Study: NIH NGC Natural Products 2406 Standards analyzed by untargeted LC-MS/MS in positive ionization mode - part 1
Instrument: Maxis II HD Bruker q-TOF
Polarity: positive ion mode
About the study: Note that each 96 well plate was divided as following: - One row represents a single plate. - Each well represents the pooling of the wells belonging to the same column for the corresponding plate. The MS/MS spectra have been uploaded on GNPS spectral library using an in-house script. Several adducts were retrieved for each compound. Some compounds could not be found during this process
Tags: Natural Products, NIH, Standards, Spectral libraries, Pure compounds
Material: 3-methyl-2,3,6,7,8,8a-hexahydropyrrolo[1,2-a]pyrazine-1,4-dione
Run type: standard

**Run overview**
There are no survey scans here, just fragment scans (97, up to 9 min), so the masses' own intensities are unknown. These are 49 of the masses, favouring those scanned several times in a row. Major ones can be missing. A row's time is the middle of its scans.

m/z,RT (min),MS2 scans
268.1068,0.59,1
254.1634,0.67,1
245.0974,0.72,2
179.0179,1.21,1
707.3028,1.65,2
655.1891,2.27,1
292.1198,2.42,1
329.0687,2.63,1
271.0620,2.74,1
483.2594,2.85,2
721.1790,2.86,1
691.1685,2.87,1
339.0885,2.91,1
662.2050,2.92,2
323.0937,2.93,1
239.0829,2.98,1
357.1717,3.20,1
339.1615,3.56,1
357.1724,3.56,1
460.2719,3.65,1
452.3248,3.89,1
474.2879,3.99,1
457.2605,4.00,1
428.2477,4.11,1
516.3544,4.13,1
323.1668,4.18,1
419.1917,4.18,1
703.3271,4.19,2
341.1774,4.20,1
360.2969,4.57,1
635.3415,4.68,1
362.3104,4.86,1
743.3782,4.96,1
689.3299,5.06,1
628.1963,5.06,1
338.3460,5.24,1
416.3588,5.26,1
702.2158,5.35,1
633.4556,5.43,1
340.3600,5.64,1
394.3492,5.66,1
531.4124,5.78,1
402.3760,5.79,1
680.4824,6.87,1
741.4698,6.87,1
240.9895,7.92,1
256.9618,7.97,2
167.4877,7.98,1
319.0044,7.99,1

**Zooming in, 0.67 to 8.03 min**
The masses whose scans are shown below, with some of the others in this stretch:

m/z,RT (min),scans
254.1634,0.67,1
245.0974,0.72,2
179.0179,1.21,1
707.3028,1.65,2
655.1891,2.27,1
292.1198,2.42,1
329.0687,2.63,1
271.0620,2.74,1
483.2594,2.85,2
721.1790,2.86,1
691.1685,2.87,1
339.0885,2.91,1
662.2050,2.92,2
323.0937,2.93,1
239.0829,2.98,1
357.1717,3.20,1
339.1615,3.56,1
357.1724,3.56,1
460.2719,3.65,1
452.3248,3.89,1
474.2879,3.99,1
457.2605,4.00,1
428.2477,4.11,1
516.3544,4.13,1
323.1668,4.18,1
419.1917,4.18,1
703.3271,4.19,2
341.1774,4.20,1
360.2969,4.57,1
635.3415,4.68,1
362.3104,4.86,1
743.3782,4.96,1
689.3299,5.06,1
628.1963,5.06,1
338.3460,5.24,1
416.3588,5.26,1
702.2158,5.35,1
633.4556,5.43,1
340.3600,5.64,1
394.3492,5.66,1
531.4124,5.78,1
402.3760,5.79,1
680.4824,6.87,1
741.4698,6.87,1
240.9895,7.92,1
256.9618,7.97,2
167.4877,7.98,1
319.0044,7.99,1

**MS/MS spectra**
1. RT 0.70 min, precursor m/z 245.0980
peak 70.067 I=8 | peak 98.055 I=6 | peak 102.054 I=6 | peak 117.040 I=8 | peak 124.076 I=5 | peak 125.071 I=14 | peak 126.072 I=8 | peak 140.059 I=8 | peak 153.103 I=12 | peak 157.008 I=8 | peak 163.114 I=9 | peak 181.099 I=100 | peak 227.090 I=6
Ion formula C10H17N2O3S+; adduct and structure open. This scan alone may not settle the call.

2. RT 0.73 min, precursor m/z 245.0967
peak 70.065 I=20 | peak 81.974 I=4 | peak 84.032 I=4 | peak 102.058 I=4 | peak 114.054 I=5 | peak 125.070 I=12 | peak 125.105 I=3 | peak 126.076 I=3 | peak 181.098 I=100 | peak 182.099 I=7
[M+H]+ of C10H16N2O3S; a weak lead is Cyclo(L-Pro-OMet), C[S+]([O-])CCC1NC(=O)C2CCCN2C1=O or something close to it. Class: Carboxylic acids and derivatives.
Peaks: 70.065 C4H8N+; 81.974 C3NS+; 114.054 C5H8NO2+; 125.070 C6H9N2O+

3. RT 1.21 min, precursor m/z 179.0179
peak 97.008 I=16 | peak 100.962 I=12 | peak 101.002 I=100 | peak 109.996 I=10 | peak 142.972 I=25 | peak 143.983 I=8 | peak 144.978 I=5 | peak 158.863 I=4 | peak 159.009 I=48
Tentative composition C4H12NaO2S2+. This scan alone may not settle the call.
Peaks: 101.002 C2H6NaOS+

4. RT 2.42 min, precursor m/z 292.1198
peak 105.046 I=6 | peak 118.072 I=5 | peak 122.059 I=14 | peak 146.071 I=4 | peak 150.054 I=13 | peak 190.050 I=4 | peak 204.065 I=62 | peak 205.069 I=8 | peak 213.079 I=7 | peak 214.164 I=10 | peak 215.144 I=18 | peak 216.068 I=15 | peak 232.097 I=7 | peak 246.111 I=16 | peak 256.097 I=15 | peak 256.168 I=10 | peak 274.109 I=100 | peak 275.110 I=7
Tentative composition C15H18NO5+.
Peaks: 122.059 C7H8NO+; 150.054 C8H8NO2+; 204.065 C11H10NO3+; 216.068 C12H10NO3+; 232.097 C13H14NO3+; 246.111 C14H16NO3+; 256.097 C15H14NO3+; 274.109 C15H16NO4+

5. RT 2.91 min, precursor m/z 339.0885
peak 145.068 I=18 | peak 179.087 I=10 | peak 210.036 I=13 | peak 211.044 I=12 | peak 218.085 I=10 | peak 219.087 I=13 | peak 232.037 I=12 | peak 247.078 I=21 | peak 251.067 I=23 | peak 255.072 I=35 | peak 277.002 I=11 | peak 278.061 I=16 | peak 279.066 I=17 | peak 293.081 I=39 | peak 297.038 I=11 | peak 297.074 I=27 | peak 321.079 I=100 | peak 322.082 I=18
Likely formula C19H14O6 ([M+H]+, ion C19H15O6+). Class: Angucyclines.
Peaks: 179.087 C14H11+; 247.078 C17H11O2+; 279.066 C17H11O4+; 293.081 C18H13O4+; 297.038 C16H9O6+; 297.074 C17H13O5+; 321.079 C19H13O5+
Chance of each structure for C19H14O6 [M+H]+: 0.22 Rabelomycin, CC1(O)CC(=O)c2c(cc(O)c3c2C(=O)c2cccc(O)c2C3=O)C1; 0.10 11-hydroxytetrangomycin, CC1(O)CC(=O)c2c(ccc3c2C(=O)c2c(O)ccc(O)c2C3=O)C1; 0.68 other

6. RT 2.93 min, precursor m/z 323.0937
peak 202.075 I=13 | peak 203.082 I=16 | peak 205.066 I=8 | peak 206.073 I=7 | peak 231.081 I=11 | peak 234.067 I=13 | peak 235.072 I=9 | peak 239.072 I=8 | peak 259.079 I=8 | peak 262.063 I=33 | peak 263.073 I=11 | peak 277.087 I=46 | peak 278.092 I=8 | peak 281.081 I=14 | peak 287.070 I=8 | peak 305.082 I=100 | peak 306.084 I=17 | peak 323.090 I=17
Tentative composition C19H15O5+. This scan alone may not settle the call.
Peaks: 205.066 C15H9O+; 231.081 C17H11O+; 239.072 C15H11O3+; 263.073 C17H11O3+; 277.087 C18H13O3+; 281.081 C17H13O4+; 287.070 C19H11O3+; 305.082 C19H13O4+; 323.090 precursor
Chance of each structure for C19H14O5 [M+H]+: 0.12 Tetrangomycin, CC1(O)CC(=O)c2c(ccc3c2C(=O)c2cccc(O)c2C3=O)C1; 0.03 O=C1c2ccc3c(c2C(=O)c2cccc(O)c21)C(=O)CC(CO)C3; 0.85 other

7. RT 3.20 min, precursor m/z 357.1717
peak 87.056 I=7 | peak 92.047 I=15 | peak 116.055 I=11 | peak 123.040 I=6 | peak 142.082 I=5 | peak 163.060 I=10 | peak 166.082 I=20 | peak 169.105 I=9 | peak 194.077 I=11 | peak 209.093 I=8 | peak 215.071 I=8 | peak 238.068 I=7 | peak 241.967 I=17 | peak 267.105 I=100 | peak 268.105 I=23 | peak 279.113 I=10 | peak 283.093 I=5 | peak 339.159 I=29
Tentative composition C21H25O5+. This scan alone may not settle the call. Much of the strong signal is not assigned to this ion.

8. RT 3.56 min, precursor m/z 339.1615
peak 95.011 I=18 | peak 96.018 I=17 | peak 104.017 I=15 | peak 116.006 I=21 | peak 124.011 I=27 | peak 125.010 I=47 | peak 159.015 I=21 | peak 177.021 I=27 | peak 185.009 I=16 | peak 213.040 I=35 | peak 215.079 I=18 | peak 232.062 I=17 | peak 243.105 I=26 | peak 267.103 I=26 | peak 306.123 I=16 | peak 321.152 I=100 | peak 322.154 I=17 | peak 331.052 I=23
Tentative composition C21H23O4+. This scan alone may not settle the call. Much of the strong signal is not assigned to this ion.

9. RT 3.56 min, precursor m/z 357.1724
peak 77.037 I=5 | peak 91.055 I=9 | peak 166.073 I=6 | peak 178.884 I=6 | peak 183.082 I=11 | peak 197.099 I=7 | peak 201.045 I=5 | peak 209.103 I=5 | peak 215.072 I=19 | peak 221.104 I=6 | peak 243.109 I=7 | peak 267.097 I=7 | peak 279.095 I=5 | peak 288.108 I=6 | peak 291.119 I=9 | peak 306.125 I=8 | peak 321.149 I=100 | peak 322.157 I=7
Tentative composition C21H25O5+. This scan alone may not settle the call.
Peaks: 77.037 C6H5+; 91.055 C7H7+; 183.082 C13H11O+; 215.072 C13H11O3+; 321.149 C21H21O3+

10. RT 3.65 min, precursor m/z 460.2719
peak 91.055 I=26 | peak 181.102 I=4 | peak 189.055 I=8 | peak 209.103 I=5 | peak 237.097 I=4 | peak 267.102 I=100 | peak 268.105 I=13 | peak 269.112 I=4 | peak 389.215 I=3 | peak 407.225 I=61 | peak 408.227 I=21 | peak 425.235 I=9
Tentative composition C26H38NO6+. Much of the strong signal is not assigned to this ion.

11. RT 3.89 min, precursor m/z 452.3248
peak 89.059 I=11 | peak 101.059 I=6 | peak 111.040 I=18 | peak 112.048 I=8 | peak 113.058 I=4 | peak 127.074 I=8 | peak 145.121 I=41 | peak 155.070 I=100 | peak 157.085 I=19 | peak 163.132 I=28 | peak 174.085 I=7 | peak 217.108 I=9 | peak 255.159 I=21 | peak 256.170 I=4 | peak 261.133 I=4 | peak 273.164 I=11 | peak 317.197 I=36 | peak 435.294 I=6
Tentatively Bis[2-(2-butoxyethoxy)ethyl] hexandioate, CCCCOCCOCCOC(=O)CCCCC(=O)OCCOCCOCCCC (C22H42O8, [M+NH4]+).
Peaks: 89.059 C4H9O2+; 101.059 C5H9O2+; 127.074 C7H11O2+; 145.121 C8H17O2+; 155.070 C8H11O3+; 157.085 C8H13O3+; 163.132 C8H19O3+; 217.108 C10H17O5+; 435.294 C22H43O8+
Chance of each structure for C22H42O8 [M+NH4]+: 0.69 Bis[2-(2-butoxyethoxy)ethyl] hexandioate, CCCCOCCOCCOC(=O)CCCCC(=O)OCCOCCOCCCC; 0.07 bis[2-[2-(2-methylpropoxy)ethoxy]ethyl] hexanedioate, CC(C)COCCOCCOC(=O)CCCCC(=O)OCCOCCOCC(C)C; 0.03 bis[2-(2-butoxyethoxy)ethyl] 3-methylpentanedioate, CCCCOCCOCCOC(=O)CC(C)CC(=O)OCCOCCOCCCC; 0.21 other

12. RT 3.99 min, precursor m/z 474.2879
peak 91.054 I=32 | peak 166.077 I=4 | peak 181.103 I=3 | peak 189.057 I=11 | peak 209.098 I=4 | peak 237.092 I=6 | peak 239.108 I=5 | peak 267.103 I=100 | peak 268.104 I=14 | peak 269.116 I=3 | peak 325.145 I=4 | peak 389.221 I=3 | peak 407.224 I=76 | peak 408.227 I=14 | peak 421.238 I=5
Tentative composition C27H40NO6+. This ion alone may not settle the call.

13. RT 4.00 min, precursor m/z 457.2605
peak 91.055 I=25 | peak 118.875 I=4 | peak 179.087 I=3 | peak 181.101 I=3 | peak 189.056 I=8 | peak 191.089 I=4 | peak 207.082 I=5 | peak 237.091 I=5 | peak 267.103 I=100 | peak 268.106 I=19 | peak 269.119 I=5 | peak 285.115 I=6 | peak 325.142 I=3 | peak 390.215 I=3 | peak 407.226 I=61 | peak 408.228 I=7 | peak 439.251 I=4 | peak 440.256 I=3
Tentative composition C27H37O6+.
Peaks: 91.055 C7H7+; 189.056 C11H9O3+; 207.082 C15H11O+; 237.091 C16H13O2+; 267.103 C17H15O3+; 269.119 C17H17O3+; 285.115 C17H17O4+; 407.226 C26H31O4+; 439.251 C27H35O5+

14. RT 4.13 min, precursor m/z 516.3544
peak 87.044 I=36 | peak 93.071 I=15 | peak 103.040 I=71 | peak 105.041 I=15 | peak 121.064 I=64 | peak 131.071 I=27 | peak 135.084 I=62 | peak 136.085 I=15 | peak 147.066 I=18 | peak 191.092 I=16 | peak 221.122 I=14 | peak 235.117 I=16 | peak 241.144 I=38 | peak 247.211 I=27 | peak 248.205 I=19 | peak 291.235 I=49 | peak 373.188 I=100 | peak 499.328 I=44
[M+NH4]+ of C27H46O8; a weak lead is CCCCCCCCCc1ccc(OCCOCCOCCOCCOCCOCC(=O)O)cc1 or something close to it. This scan alone may not settle the call.
Peaks: 87.044 C4H7O2+; 93.071 C7H9+; 103.040 C4H7O3+; 121.064 C8H9O+; 131.071 C6H11O3+; 147.066 C6H11O4+; 191.092 C8H15O5+; 235.117 C10H19O6+; 241.144 C13H21O4+; 291.235 C19H31O2+; 373.188 C18H29O8+; 499.328 C27H47O8+
Chance of each structure for C27H46O8 [M+NH4]+: 0.34 CCCCCCCCCc1ccc(OCCOCCOCCOCCOCCOCC(=O)O)cc1; 0.07 CCC(C)CCC(CC)c1ccc(OCCOCCOCCOCCOCCOCC(=O)O)cc1; 0.59 other

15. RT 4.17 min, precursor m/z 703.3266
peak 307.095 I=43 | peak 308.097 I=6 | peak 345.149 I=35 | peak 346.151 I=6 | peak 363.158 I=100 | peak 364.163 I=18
[2M+Na]+ of C21H24O4; a weak lead is COc1cc(CCc2ccccc2)c(C(=O)O)c(O)c1CC=C(C)C or something close to it. Class: Stilbenes. This ion alone may not settle the call.

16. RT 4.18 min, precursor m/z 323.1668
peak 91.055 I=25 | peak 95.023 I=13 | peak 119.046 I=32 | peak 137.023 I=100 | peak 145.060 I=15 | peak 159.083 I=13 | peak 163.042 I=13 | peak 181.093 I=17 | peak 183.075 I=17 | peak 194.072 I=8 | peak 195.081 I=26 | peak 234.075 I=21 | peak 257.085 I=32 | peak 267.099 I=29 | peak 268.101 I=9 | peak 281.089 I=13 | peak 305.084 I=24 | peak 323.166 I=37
Elutes with scan 15, and the two masses fit one molecule, C21H24O4, as [2M+Na]+ there and [M+H-H2O]+ here. The ion is then C21H23O3+.

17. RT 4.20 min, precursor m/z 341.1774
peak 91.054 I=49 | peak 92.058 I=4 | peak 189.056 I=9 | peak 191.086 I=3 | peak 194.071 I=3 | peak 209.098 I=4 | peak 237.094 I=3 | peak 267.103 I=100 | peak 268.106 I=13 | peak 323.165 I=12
Elutes with scan 15, and the two masses fit one molecule, C21H24O4, as [2M+Na]+ there and [M+H]+ here. [M+H]+ of C21H24O4; a weak lead is COc1cc(CCc2ccccc2)c(C(=O)O)c(O)c1CC=C(C)C or something close to it. Class: Stilbenes.
Peaks: 91.054 C7H7+; 189.056 C11H9O3+; 209.098 C15H13O+; 267.103 C17H15O3+; 323.165 C21H23O3+
Chance of each structure for C21H24O4 [M+H]+: 0.48 COc1cc(CCc2ccccc2)c(C(=O)O)c(O)c1CC=C(C)C; 0.12 COc1c(CC=C(C)C)c(O)cc(CCc2ccccc2)c1C(=O)O; 0.40 other

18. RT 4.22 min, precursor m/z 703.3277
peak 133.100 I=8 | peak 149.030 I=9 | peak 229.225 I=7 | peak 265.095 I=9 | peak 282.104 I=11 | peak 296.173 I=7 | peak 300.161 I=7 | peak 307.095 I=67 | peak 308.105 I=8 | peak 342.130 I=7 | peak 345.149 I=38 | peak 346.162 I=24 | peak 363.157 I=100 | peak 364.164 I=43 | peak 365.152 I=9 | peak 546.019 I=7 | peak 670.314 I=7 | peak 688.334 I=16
[2M+Na]+ of C21H24O4; a weak lead is COc1cc(CCc2ccccc2)c(C(=O)O)c(O)c1CC=C(C)C or something close to it. Class: Stilbenes. This ion alone may not settle the call.
Peaks: 265.095 C10H17O8+

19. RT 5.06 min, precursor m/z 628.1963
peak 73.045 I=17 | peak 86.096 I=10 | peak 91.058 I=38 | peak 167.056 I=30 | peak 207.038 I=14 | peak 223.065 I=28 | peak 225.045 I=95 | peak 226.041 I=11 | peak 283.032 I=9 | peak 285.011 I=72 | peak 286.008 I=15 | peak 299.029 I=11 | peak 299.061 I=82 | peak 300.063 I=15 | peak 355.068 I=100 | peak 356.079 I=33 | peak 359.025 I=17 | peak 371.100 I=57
Reads as siloxane background ion.

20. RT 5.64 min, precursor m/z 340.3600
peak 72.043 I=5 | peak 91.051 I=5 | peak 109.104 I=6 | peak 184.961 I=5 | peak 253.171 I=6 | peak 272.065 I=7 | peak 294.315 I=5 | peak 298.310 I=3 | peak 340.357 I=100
Tentative composition C22H46NO+. This scan alone may not settle the call.

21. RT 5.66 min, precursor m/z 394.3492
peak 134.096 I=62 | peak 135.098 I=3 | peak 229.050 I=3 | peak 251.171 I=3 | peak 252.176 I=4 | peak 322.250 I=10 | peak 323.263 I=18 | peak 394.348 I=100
Tentatively DODPA, CC(C)(C)CC(C)(C)c1ccc(Nc2ccc(C(C)(C)CC(C)(C)C)cc2)cc1 (C28H43N, [M+H]+). Class: Benzene and substituted derivatives.
Peaks: 134.096 C9H12N+; 252.176 C18H22N+; 322.250 C23H32N+; 394.348 precursor
Chance of each structure for C28H43N [M+H]+: 0.69 DODPA, CC(C)(C)CC(C)(C)c1ccc(Nc2ccc(C(C)(C)CC(C)(C)C)cc2)cc1; 0.12 CCCCCC(C)(C)c1ccc(Nc2ccc(C(C)(C)CCCCC)cc2)cc1; 0.04 CCC(C)(C)C(C)(C)c1ccc(Nc2ccc(C(C)(C)C(C)(C)CC)cc2)cc1; 0.15 other

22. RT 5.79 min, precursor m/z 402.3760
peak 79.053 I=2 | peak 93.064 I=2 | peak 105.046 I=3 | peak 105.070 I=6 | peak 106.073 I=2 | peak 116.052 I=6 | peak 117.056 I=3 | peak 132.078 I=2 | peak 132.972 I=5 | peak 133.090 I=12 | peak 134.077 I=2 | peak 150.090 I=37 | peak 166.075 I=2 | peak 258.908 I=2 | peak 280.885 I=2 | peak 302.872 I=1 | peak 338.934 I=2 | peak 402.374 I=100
Tentative composition C27H48NO+. This scan alone may not settle the call.
Peaks: 79.053 C6H7+; 105.070 C8H9+; 150.090 C9H12NO+; 402.374 precursor
Chance of each structure for C27H47NO [M+H]+: 0.11 N-octadecyl-3-phenylpropanamide, CCCCCCCCCCCCCCCCCCNC(=O)CCc1ccccc1; 0.07 CCCCCCCCCCCCCCCCCCNC(=O)c1ccc(CC)cc1 (in silico); 0.82 other

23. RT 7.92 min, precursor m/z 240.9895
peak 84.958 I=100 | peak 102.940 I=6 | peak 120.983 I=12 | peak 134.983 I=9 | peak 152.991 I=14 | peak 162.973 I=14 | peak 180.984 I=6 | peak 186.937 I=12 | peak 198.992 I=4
Reads as inorganic or metal-containing ion.

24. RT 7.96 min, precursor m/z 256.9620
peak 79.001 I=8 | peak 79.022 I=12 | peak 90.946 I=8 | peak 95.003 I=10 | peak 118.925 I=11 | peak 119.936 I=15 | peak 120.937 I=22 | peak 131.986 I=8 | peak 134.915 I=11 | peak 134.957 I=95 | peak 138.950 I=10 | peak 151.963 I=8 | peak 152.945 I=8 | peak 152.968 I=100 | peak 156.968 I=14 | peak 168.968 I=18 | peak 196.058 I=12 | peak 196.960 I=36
Reads as inorganic or metal-containing ion. This scan alone may not settle the call.

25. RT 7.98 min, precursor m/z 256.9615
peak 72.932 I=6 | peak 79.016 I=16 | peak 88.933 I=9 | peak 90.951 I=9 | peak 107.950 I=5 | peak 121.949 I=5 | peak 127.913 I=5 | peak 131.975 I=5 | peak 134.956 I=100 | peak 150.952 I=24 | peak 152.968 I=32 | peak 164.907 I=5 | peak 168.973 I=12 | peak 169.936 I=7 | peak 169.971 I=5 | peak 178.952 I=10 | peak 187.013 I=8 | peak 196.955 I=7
Reads as inorganic or metal-containing ion. This scan alone may not settle the call.

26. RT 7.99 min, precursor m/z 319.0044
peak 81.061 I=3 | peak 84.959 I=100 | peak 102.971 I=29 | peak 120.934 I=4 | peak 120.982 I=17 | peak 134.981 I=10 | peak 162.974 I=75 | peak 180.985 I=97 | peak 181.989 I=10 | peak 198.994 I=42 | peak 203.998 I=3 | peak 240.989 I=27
Reads as inorganic or metal-containing ion.

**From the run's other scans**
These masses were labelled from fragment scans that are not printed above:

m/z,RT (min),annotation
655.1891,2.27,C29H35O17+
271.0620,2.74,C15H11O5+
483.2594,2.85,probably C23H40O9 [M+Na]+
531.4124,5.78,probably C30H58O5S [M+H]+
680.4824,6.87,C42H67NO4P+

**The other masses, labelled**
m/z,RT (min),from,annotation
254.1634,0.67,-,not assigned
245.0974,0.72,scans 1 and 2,"tentatively Cyclo(L-Pro-OMet) or an isomer, C10H16N2O3S [M+H]+"
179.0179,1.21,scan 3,tentatively C4H12NaO2S2+
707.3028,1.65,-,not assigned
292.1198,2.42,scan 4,tentatively C15H18NO5+
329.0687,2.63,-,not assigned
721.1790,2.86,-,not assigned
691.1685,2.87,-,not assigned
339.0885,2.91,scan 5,probably C19H14O6 [M+H]+
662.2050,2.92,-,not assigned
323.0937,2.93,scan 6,tentatively C19H15O5+
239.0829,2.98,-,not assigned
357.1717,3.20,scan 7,tentatively C21H25O5+ (the spectrum may be mixed)
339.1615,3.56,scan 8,tentatively C21H23O4+ (the spectrum may be mixed)
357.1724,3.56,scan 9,tentatively C21H25O5+
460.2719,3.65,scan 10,tentatively C26H38NO6+ (the spectrum may be mixed)
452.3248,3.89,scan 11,"tentatively Bis[2-(2-butoxyethoxy)ethyl] hexandioate, C22H42O8 [M+NH4]+, usually a lab contaminant"
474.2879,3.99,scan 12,tentatively C27H40NO6+
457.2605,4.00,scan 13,tentatively C27H37O6+
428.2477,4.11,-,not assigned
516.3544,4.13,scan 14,"tentatively CCCCCCCCCc1ccc(OCCOCCOCCOCCOCCOCC(=O)O)cc1 or an isomer, C27H46O8 [M+NH4]+, usually a lab contaminant"
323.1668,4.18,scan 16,tentatively C21H23O3+
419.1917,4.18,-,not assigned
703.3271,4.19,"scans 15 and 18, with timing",probably [2M+Na]+ of the molecule that gives 341.1774 (tentatively COc1cc(CCc2ccccc2)c(C(=O)O)c(O)c1CC=C(C)C or an isomer)
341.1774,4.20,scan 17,"tentatively COc1cc(CCc2ccccc2)c(C(=O)O)c(O)c1CC=C(C)C or an isomer, C21H24O4 [M+H]+"
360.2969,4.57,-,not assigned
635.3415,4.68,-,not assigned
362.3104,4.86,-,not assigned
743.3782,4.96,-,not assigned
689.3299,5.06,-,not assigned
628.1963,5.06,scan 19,probably a siloxane background ion
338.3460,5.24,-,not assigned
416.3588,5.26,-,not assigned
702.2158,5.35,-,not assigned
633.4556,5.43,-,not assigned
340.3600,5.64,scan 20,tentatively C22H46NO+
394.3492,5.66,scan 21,"tentatively DODPA, C28H43N [M+H]+, usually a lab contaminant"
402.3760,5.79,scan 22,tentatively C27H48NO+
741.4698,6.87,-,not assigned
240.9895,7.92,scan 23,probably an inorganic or metal-containing ion
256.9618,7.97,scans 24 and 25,probably an inorganic or metal-containing ion
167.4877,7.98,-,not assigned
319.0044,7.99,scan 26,probably an inorganic or metal-containing ion

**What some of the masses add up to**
- At 4.20 min, 2 masses probably come from one molecule, tentatively COc1cc(CCc2ccccc2)c(C(=O)O)c(O)c1CC=C(C)C or an isomer (C21H24O4): 341.1774 [M+H]+ and 703.3271 [2M+Na]+.